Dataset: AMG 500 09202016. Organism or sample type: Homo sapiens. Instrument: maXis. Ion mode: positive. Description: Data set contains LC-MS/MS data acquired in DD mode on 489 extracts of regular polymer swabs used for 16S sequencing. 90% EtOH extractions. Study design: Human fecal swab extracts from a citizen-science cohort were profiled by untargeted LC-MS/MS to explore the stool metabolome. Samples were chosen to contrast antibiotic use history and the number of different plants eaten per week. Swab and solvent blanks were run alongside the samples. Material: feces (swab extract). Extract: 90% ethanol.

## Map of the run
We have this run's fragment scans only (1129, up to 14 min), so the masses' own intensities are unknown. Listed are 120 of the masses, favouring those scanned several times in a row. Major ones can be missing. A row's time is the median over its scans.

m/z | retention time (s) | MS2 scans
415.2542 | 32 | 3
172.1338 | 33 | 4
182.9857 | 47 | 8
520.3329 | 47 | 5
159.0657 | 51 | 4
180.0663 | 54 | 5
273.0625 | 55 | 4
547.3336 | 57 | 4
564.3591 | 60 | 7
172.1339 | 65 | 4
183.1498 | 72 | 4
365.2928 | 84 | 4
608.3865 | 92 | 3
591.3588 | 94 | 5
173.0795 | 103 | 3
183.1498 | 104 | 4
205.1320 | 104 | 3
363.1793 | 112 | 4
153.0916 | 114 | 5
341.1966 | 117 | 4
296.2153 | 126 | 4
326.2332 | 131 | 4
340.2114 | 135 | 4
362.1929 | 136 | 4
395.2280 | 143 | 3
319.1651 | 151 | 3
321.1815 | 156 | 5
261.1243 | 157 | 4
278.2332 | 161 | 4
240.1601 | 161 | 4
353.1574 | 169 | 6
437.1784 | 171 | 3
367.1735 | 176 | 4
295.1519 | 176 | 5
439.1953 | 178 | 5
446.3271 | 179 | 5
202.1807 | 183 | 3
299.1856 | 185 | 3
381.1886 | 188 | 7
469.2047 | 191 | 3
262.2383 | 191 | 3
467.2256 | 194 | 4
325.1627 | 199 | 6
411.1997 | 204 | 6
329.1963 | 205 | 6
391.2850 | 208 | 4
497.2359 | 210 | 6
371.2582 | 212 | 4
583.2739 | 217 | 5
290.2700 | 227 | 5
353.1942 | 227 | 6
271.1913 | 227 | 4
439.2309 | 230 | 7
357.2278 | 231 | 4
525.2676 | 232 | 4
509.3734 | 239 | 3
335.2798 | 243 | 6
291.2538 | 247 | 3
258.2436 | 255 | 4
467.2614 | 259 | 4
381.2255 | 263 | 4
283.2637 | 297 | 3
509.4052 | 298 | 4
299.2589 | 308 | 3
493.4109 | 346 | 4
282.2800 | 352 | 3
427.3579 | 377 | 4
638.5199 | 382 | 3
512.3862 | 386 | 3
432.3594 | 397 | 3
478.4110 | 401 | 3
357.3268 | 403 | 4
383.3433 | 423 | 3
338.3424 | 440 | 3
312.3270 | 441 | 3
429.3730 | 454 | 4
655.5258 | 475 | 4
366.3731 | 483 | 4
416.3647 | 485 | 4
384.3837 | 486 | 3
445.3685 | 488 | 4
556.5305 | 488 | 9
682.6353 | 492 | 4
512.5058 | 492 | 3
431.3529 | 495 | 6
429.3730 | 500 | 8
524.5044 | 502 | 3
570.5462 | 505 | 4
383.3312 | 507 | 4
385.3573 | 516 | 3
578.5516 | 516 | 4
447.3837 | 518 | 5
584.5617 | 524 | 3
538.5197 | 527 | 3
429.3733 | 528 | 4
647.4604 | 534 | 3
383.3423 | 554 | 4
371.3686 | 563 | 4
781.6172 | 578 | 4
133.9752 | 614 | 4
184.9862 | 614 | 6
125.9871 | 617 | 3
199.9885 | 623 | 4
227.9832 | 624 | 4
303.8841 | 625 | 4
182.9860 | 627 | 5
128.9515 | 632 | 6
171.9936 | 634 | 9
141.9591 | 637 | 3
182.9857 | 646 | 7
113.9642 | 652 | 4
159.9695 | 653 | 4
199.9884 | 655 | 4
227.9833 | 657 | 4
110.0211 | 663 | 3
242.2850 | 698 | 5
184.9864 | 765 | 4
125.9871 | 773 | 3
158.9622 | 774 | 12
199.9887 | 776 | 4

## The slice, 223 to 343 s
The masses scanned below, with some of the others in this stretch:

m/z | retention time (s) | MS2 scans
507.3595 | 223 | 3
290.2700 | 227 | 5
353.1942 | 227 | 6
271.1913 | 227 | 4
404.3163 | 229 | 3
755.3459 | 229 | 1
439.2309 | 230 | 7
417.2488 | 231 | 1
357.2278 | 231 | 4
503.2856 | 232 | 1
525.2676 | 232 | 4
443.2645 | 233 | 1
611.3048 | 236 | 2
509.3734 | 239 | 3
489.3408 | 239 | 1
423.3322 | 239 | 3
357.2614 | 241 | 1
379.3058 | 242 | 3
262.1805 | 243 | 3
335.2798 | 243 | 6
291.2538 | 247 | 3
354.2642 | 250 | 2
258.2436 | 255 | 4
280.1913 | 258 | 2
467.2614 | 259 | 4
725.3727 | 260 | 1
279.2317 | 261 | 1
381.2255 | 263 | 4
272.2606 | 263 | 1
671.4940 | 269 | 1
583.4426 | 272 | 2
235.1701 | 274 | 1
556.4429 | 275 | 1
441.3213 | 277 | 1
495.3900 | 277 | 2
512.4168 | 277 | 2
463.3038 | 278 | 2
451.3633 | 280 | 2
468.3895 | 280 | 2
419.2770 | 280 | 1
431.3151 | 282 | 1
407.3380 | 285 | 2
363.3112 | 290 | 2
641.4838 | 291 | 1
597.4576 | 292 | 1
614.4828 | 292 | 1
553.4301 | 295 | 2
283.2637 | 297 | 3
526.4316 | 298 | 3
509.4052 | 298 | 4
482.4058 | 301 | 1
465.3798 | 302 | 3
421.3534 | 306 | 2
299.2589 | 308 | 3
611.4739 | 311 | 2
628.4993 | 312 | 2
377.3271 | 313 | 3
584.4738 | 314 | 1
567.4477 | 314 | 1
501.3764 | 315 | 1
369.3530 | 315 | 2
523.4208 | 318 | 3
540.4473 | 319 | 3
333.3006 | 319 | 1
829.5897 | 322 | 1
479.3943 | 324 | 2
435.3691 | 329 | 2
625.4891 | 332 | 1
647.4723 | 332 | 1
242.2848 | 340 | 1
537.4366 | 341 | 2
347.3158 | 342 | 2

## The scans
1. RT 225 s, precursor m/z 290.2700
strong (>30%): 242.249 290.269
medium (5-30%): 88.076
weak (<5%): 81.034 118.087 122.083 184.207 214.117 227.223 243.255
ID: Likely formula C16H35NO3 ([M+H]+, ion C16H36NO3+). Likely class: Organonitrogen compounds.
Peak assignments: 290.269 precursor; 242.249 C15H32NO+ (loss of CH4O2); 118.087 C5H12NO2+; 88.076 C4H10NO+
Candidates for C16H35NO3 [M+H]+, with the chance of each: N,N-bis(2-hydroxyethyl)dodecan-1-amine oxide, CCCCCCCCCCCC[N+]([O-])(CCO)CCO, p=46%; not listed, p=54%

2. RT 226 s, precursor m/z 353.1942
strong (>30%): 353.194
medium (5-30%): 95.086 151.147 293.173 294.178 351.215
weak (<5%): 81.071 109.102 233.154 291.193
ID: Best ion formula, uncertain: C17H30NaO6+. A better scan would help confirm this.
Peak assignments: 353.194 precursor; 293.173 C15H26NaO4+ (loss of C2H4O2); 233.154 C13H22NaO2+; 109.102 C8H13+; 95.086 C7H11+

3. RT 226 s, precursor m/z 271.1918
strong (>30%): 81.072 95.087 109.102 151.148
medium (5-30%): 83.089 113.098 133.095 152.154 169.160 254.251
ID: Likely formula C15H26O4 ([M+H]+, ion C15H27O4+). A better scan would help confirm this.
Peak assignments: 169.160 C11H21O+; 109.102 C8H13+; 95.087 C7H11+

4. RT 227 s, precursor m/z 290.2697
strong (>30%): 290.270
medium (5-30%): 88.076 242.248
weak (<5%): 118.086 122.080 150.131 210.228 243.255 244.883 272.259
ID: Best ion formula, uncertain: C16H36NO3+.
Peak assignments: 290.270 precursor; 272.259 C16H34NO2+ (loss of H2O); 242.248 C15H32NO+ (loss of CH4O2); 118.086 C5H12NO2+; 88.076 C4H10NO+
Candidates for C16H36NO3 [M]+, with the chance of each: dodecyl-hydroxy-bis(2-hydroxyethyl)azanium, CCCCCCCCCCCC[N+](O)(CCO)CCO, p=43%; not listed, p=57%

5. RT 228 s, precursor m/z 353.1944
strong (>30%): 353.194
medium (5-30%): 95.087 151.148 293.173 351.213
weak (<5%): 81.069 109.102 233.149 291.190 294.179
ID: Best ion formula, uncertain: C17H30NaO6+. A better scan would help confirm this.
Peak assignments: 353.194 precursor; 293.173 C15H26NaO4+ (loss of C2H4O2); 109.102 C8H13+; 95.087 C7H11+

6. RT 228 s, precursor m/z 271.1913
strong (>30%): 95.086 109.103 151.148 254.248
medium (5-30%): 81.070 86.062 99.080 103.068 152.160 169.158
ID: Likely formula C15H26O4 ([M+H]+, ion C15H27O4+). A better scan would help confirm this.
Peak assignments: 151.148 C11H19+; 99.080 C6H11O+; 95.086 C7H11+; 81.070 C6H9+

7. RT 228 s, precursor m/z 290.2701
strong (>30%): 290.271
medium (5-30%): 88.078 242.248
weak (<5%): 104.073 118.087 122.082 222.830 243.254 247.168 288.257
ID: Best ion formula, uncertain: C16H36NO3+. A better scan would help confirm this.
Peak assignments: 290.271 precursor; 242.248 C15H32NO+ (loss of CH4O2); 122.082 C4H12NO3+; 118.087 C5H12NO2+

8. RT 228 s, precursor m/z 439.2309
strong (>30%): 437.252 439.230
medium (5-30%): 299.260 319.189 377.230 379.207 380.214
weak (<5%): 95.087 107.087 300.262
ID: Best ion formula, uncertain: C21H36NaO8+. A better scan would help confirm this.

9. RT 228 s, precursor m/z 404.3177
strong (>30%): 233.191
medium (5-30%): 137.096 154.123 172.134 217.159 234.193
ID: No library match. Candidate ion formulas, none certain: C25H42NO3+, score 0.70. If right, neutral C25H41NO3, [M+H]+. Assuming C25H42NO3+: assigned ions: 233.191 C16H25O+, 172.134 C9H18NO2+, 154.123 C9H16NO+.

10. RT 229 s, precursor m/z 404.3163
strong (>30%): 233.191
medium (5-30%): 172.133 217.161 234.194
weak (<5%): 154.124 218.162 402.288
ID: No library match. Candidate ion formulas, none certain: C25H42NO3+, score 0.40.

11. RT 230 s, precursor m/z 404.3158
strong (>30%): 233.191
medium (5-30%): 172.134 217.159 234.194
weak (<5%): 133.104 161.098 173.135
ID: Best ion formula, uncertain: C25H42NO3+.
Peak assignments: 233.191 C16H25O+; 217.159 C15H21O+; 172.134 C9H18NO2+

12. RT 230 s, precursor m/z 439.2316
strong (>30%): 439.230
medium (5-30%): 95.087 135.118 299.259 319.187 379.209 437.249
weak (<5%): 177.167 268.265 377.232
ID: Best ion formula, uncertain: C21H36NaO8+. A better scan would help confirm this.
Peak assignments: 439.230 precursor; 377.232 C20H34NaO5+ (loss of CH2O3); 299.259 C18H35O3+; 135.118 C10H15+; 95.087 C7H11+

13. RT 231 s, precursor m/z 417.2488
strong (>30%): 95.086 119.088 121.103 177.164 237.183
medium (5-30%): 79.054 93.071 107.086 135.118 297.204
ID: Likely formula C21H36O8 ([M+H]+, ion C21H37O8+).
Peak assignments: 177.164 C13H21+; 135.118 C10H15+; 107.086 C8H11+; 95.086 C7H11+; 93.071 C7H9+; 79.054 C6H7+

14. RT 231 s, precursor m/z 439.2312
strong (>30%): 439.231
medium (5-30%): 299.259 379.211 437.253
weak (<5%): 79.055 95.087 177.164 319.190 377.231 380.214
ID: Comes out with scan 13, and together they fit one molecule, C21H36O8, as [M+H]+ there and [M+Na]+ here. So this ion is probably C21H36NaO8+.
Peak assignments: 439.231 precursor; 379.211 C19H32NaO6+ (loss of C2H4O2); 377.231 C20H34NaO5+ (loss of CH2O3); 319.190 C17H28NaO4+; 299.259 C18H35O3+; 177.164 C13H21+; 79.055 C6H7+

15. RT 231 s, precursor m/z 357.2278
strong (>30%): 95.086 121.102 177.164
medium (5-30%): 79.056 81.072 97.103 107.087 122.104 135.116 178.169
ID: Likely formula C19H32O6 ([M+H]+, ion C19H33O6+). A better scan would help confirm this.
Peak assignments: 177.164 C13H21+; 121.102 C9H13+; 95.086 C7H11+; 79.056 C6H7+

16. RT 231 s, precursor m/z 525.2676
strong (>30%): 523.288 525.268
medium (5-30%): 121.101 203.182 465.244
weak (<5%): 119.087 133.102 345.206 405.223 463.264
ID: Best ion formula, uncertain: C25H42NaO10+. A better scan would help confirm this.

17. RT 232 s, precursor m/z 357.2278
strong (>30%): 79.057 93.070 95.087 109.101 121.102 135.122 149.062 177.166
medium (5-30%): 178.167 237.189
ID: Best ion formula, uncertain: C19H33O6+. A better scan would help confirm this. Some main peaks are unassigned, so the spectrum may be mixed.

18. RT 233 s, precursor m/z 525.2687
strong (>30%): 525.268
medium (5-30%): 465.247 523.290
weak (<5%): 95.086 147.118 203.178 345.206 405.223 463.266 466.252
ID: Best ion formula, uncertain: C25H42NaO10+. A better scan would help confirm this.

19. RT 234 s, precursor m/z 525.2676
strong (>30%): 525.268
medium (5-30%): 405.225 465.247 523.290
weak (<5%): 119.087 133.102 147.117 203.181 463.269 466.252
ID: Best ion formula, uncertain: C25H42NaO10+. A better scan would help confirm this.
Peak assignments: 525.268 precursor; 465.247 C23H38NaO8+ (loss of C2H4O2); 463.269 C24H40NaO7+ (loss of CH2O3); 405.225 C21H34NaO6+; 203.181 C15H23+; 147.117 C11H15+; 133.102 C10H13+

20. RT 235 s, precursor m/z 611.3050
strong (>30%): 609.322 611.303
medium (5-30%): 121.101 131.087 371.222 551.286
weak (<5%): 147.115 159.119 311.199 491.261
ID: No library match. Formula: undetermined. Neutral losses: C2H4O2 to 551.286. Low-mass fragments fit 131.087 C10H11+.

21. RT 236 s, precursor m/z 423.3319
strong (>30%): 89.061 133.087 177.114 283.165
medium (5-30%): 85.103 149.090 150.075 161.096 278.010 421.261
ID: Best ion formula, uncertain: C22H47O7+.

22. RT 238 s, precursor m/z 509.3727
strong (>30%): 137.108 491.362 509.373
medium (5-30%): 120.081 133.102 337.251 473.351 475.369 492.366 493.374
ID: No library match. Candidate ion formulas, none certain: C30H50N2NaO3+, score 0.25. Neutral losses: H2O to 491.362. Low-mass fragments fit 137.108 C8H13N2+, 133.102 C10H13+, 120.081 C8H10N+.

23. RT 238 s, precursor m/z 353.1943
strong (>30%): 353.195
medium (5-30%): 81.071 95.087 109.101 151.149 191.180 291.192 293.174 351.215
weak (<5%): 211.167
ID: Likely formula C17H30O6 ([M+Na]+, ion C17H30NaO6+).
Peak assignments: 353.195 precursor; 293.174 C15H26NaO4+ (loss of C2H4O2); 211.167 C11H24NaO2+; 191.180 C14H23+; 151.149 C11H19+; 109.101 C8H13+; 81.071 C6H9+
Candidates for C17H30O6 [M+Na]+, with the chance of each: (3,7-diacetyloxy-2,8-dimethylnonan-5-yl) acetate, CC(=O)OC(CC(OC(C)=O)C(C)C)CC(OC(C)=O)C(C)C, p=11%; 2,2-bis(acetyloxymethyl)nonyl acetate, CCCCCCCC(COC(C)=O)(COC(C)=O)COC(C)=O, p=11%; not listed, p=78%

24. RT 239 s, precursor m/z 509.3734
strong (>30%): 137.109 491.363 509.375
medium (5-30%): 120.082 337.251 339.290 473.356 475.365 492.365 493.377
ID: Composition C32H49N2O3+; not identified further. A better scan would help confirm this.
Peak assignments: 509.375 precursor; 473.356 C32H45N2O+ (loss of 2 H2O); 339.290 C21H39O3+; 337.251 C19H33N2O3+; 137.109 C8H13N2+; 120.082 C8H10N+

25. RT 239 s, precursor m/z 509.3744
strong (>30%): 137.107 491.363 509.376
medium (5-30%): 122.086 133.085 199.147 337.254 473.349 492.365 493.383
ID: Likely formula C32H48N2O3 ([M+H]+, ion C32H49N2O3+).

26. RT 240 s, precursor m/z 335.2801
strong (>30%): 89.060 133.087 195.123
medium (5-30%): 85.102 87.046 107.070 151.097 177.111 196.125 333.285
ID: Likely formula C18H38O5 ([M+H]+, ion C18H39O5+). A better scan would help confirm this.
Peak assignments: 151.097 C6H15O4+; 107.070 C4H11O3+; 85.102 C6H13+
Candidates for C18H38O5 [M+H]+, with the chance of each: 2-[2-[2-(2-decoxyethoxy)ethoxy]ethoxy]ethanol, CCCCCCCCCCOCCOCCOCCOCCO, p=27%; 2-[2-[2-[2-(3-methylnonoxy)ethoxy]ethoxy]ethoxy]ethanol, CCCCCCC(C)CCOCCOCCOCCOCCO, p=5%; 2-[2-[2-[2-(2-methylnonoxy)ethoxy]ethoxy]ethoxy]ethanol, CCCCCCCC(C)COCCOCCOCCOCCO, p=5%; 2-[2-[2-[2-(6-methylnonoxy)ethoxy]ethoxy]ethoxy]ethanol, CCCC(C)CCCCCOCCOCCOCCOCCO, p=3%; 2-[2-[2-[2-(4-methylnonoxy)ethoxy]ethoxy]ethoxy]ethanol, CCCCCC(C)CCCOCCOCCOCCOCCO, p=3%; not listed, p=57%

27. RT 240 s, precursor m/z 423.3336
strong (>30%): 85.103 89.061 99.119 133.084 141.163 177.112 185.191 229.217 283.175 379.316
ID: Best ion formula, uncertain: C22H47O7+.

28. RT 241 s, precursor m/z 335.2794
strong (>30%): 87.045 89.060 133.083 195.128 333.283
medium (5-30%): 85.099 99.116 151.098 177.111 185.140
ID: Best ion formula, uncertain: C18H39O5+. Some main peaks are unassigned, so the spectrum may be mixed.

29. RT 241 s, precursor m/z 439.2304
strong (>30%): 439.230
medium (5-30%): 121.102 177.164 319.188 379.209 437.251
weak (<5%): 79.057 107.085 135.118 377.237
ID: Elutes with scan 13, and together they fit one molecule, C21H36O8, as [M+H]+ there and [M+Na]+ here. That would make the ion C21H36NaO8+.

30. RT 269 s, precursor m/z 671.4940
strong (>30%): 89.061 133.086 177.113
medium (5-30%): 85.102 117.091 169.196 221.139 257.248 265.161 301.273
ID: Likely formula C34H70O12 ([M+H]+, ion C34H71O12+). Likely class: Organooxygen compounds.
Peak assignments: 265.161 C19H21O+; 257.248 C16H33O2+; 221.139 C10H21O5+; 177.113 C8H17O4+; 169.196 C12H25+; 133.086 C6H13O3+; 117.091 C6H13O2+; 89.061 C4H9O2+; 85.102 C6H13+
Candidates for C34H70O12 [M+H]+, with the chance of each: CCCCCCCCCCCCOCCOCCOCCOCCOCCOCCOCCOCCOCCOCCOCCO, p=40%; not listed, p=60%

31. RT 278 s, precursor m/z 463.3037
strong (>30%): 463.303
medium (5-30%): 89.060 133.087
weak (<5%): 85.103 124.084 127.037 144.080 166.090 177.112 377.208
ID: Likely formula C25H44O6 ([M+Na]+, ion C25H44NaO6+). Likely class: Benzene and substituted derivatives. Another ion of the same compound would help confirm this.
Peak assignments: 463.303 precursor; 127.037 C4H8NaO3+

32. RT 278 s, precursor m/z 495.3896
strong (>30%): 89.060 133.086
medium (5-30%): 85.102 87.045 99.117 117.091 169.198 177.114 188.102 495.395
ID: Composition C26H55O8+; not identified further. Likely class: Organooxygen compounds.
Peak assignments: 495.395 precursor; 177.114 C8H17O4+; 133.086 C6H13O3+; 117.091 C6H13O2+; 99.117 C7H15+; 89.060 C4H9O2+; 87.045 C4H7O2+; 85.102 C6H13+

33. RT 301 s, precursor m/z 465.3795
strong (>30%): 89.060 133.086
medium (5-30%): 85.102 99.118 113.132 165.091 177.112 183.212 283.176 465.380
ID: Likely formula C25H52O7 ([M+H]+, ion C25H53O7+). Likely class: Organooxygen compounds.
Peak assignments: 465.380 precursor; 283.176 C12H27O7+; 183.212 C13H27+; 165.091 C10H13O2+; 113.132 C8H17+; 99.118 C7H15+; 85.102 C6H13+

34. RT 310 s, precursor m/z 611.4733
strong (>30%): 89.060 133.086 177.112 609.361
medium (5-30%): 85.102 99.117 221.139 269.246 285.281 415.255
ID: Tentatively CCCCCCCCCCCCCCOCCOCCOCCOCCOCCOCCOCCOCCOCCO or a related isomer (C32H66O10, [M+H]+).
Peak assignments: 415.255 C18H39O10+; 285.281 C18H37O2+; 221.139 C10H21O5+; 177.112 C8H17O4+; 133.086 C6H13O3+; 99.117 C7H15+; 89.060 C4H9O2+; 85.102 C6H13+
Candidates for C32H66O10 [M+H]+, with the chance of each: CCCCCCCCCCCCCCOCCOCCOCCOCCOCCOCCOCCOCCOCCO, p=40%; not listed, p=60%

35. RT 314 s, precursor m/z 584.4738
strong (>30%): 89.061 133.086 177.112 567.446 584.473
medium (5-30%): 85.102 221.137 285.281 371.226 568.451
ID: Best ion formula, uncertain: C30H66NO9+. A better scan would help confirm this.
Peak assignments: 584.473 precursor; 285.281 C18H37O2+; 177.112 C8H17O4+; 133.086 C6H13O3+; 89.061 C4H9O2+; 85.102 C6H13+

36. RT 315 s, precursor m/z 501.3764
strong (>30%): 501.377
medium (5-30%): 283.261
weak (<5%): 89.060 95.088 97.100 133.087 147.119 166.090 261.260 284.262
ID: Best ion formula, uncertain: C26H54NaO7+. Another ion of the same compound would help confirm this.

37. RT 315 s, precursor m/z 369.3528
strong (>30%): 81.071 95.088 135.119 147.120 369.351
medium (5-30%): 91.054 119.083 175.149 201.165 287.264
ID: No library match. Formula: undetermined. Low-mass fragments fit 91.054 C7H7+, 81.071 C6H9+. Often a marker: 91.054 (benzyl or tropylium); isomers are possible.

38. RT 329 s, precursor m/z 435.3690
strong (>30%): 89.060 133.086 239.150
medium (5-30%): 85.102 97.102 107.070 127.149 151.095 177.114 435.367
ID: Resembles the [M+H]+ spectrum of Laureth-5 (CCCCCCCCCCCCOCCOCCOCCOCCOCCO, m/z 407.3367); the precursor differs by +C2H4. Formula C24H50O6, [M+H]+. Likely change: C2H4 more (chain two carbons longer, or two methyls). The formula is firmer than the structure.
Peak assignments: 435.367 precursor; 239.150 C10H23O6+; 127.149 C9H19+; 97.102 C7H13+; 85.102 C6H13+

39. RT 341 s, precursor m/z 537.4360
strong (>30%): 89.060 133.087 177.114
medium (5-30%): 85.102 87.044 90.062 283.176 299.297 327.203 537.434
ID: Likely formula C29H60O8 ([M+H]+, ion C29H61O8+).
Peak assignments: 537.434 precursor; 327.203 C14H31O8+; 299.297 C19H39O2+; 283.176 C12H27O7+; 87.044 C4H7O2+; 85.102 C6H13+
Candidates for C29H60O8 [M+H]+, with the chance of each: CCCCCCCCCCCCCCCOCCOCCOCCOCCOCCOCCOCCO, p=37%; CC(C)CCCC(C)CCCC(C)CCOCCOCCOCCOCCOCCOCCOCCO, p=3%; not listed, p=60%

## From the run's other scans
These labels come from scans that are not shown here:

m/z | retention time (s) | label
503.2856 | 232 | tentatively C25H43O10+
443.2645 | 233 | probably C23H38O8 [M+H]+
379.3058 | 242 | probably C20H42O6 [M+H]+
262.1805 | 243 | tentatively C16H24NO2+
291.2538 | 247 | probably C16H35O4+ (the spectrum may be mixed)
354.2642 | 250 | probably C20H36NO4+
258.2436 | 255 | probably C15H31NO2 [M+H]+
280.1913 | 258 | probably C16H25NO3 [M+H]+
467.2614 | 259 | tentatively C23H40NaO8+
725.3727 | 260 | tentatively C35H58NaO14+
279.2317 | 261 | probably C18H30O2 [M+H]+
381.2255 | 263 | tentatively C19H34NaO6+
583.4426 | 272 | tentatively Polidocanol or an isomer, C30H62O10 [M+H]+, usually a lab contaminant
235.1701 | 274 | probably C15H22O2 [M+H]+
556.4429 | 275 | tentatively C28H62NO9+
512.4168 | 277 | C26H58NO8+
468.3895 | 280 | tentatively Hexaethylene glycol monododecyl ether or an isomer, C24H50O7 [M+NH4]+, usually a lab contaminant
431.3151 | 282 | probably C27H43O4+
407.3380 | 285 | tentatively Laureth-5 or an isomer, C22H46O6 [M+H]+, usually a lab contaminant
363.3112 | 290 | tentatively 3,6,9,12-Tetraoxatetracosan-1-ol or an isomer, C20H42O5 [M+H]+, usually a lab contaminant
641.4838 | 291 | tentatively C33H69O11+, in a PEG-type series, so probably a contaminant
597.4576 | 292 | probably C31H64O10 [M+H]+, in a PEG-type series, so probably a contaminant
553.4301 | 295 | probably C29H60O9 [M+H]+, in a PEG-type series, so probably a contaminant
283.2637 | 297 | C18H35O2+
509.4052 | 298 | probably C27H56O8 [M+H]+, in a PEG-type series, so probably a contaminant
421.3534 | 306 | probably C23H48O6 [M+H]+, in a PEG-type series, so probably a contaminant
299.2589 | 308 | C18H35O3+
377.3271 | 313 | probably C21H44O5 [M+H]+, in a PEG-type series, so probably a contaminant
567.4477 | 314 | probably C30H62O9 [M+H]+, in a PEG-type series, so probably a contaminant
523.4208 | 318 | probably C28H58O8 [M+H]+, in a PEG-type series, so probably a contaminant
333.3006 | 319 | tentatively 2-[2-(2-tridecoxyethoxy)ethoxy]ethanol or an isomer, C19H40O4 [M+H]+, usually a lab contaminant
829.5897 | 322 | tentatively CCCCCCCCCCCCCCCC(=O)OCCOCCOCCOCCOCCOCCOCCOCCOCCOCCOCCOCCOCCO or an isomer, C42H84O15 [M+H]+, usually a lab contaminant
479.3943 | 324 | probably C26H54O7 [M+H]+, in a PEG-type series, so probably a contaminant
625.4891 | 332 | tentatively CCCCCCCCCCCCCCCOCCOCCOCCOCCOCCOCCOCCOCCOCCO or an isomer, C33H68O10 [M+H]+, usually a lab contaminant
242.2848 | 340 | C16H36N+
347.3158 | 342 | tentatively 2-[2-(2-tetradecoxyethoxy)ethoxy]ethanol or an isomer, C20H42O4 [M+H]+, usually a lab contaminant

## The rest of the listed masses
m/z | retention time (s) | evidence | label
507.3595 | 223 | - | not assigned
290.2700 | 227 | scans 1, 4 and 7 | probably C16H35NO3 [M+H]+
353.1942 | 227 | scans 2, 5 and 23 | probably C17H30O6 [M+Na]+
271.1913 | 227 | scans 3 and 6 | probably C15H26O4 [M+H]+
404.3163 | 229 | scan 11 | tentatively C25H42NO3+
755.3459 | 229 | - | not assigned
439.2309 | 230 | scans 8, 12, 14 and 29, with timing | probably [M+Na]+ of the molecule that gives 417.2488 (C21H36O8)
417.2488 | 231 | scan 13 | probably C21H36O8 [M+H]+
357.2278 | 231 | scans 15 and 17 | probably C19H32O6 [M+H]+
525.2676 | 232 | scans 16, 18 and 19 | tentatively C25H42NaO10+
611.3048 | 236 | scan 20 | not assigned
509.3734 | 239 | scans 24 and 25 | probably C32H48N2O3 [M+H]+
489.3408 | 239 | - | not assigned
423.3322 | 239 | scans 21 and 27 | tentatively C22H47O7+
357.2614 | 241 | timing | probably [M+Na]+ of the molecule that gives 335.2798 (C18H38O5)
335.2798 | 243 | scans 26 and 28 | probably C18H38O5 [M+H]+
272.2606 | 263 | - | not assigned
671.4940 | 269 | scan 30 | probably C34H70O12 [M+H]+
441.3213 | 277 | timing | probably [M+H]+ of the molecule that gives 463.3038 (C25H44O6)
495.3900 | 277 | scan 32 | C26H55O8+
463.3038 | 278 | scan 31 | probably C25H44O6 [M+Na]+
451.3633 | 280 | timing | probably [M+H]+ of the molecule that gives 468.3895 (tentatively Hexaethylene glycol monododecyl ether or an isomer), usually a lab contaminant
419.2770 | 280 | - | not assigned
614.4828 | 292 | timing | probably [M+NH4]+ of the molecule that gives 597.4576 (C31H64O10), in a PEG-type series, so probably a contaminant
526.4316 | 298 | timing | probably [M+NH4]+ of the molecule that gives 509.4052 (C27H56O8), in a PEG-type series, so probably a contaminant
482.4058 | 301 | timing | probably [M+NH4]+ of the molecule that gives 465.3798 (C25H52O7), in a PEG-type series, so probably a contaminant
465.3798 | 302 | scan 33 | probably C25H52O7 [M+H]+, in a PEG-type series, so probably a contaminant
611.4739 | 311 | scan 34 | tentatively CCCCCCCCCCCCCCOCCOCCOCCOCCOCCOCCOCCOCCOCCO or an isomer, C32H66O10 [M+H]+, usually a lab contaminant
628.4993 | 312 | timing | probably [M+NH4]+ of the molecule that gives 611.4739 (tentatively CCCCCCCCCCCCCCOCCOCCOCCOCCOCCOCCOCCOCCOCCO or an isomer), usually a lab contaminant
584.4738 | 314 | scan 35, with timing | probably [M+NH4]+ of the molecule that gives 567.4477 (C30H62O9), in a PEG-type series, so probably a contaminant
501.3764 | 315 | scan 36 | tentatively C26H54NaO7+
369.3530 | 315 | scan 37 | not assigned
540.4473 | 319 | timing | probably [M+NH4]+ of the molecule that gives 523.4208 (C28H58O8), in a PEG-type series, so probably a contaminant
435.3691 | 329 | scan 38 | probably C24H50O6 [M+H]+, in a PEG-type series, so probably a contaminant
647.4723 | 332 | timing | probably [M+Na]+ of the molecule that gives 625.4891 (tentatively CCCCCCCCCCCCCCCOCCOCCOCCOCCOCCOCCOCCOCCOCCO or an isomer), usually a lab contaminant
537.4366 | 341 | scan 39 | probably C29H60O8 [M+H]+, in a PEG-type series, so probably a contaminant

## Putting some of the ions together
- At 231 s, 2 masses probably come from one molecule, C21H36O8: 417.2488 [M+H]+ and 439.2309 [M+Na]+.
- At 243 s, 2 masses probably come from one molecule, C18H38O5: 335.2798 [M+H]+ and 357.2614 [M+Na]+.
- At 278 s, 2 masses probably come from one molecule, C25H44O6: 463.3038 [M+Na]+ and 441.3213 [M+H]+.
- At 280 s, 2 masses probably come from one molecule, tentatively Hexaethylene glycol monododecyl ether or an isomer (C24H50O7), usually a lab contaminant: 468.3895 [M+NH4]+ and 451.3633 [M+H]+.
- At 292 s, 2 masses probably come from one molecule, C31H64O10, in a PEG-type series, so probably a contaminant: 597.4576 [M+H]+ and 614.4828 [M+NH4]+.
- At 298 s, 2 masses probably come from one molecule, C27H56O8, in a PEG-type series, so probably a contaminant: 509.4052 [M+H]+ and 526.4316 [M+NH4]+.
- At 302 s, 2 masses probably come from one molecule, C25H52O7, in a PEG-type series, so probably a contaminant: 465.3798 [M+H]+ and 482.4058 [M+NH4]+.
- At 311 s, 2 masses probably come from one molecule, tentatively CCCCCCCCCCCCCCOCCOCCOCCOCCOCCOCCOCCOCCOCCO or an isomer (C32H66O10), usually a lab contaminant: 611.4739 [M+H]+ and 628.4993 [M+NH4]+.
- At 314 s, 2 masses probably come from one molecule, C30H62O9, in a PEG-type series, so probably a contaminant: 567.4477 [M+H]+ and 584.4738 [M+NH4]+.
- At 318 s, 2 masses probably come from one molecule, C28H58O8, in a PEG-type series, so probably a contaminant: 523.4208 [M+H]+ and 540.4473 [M+NH4]+.
- At 332 s, 2 masses probably come from one molecule, tentatively CCCCCCCCCCCCCCCOCCOCCOCCOCCOCCOCCOCCOCCOCCO or an isomer (C33H68O10), usually a lab contaminant: 625.4891 [M+H]+ and 647.4723 [M+Na]+.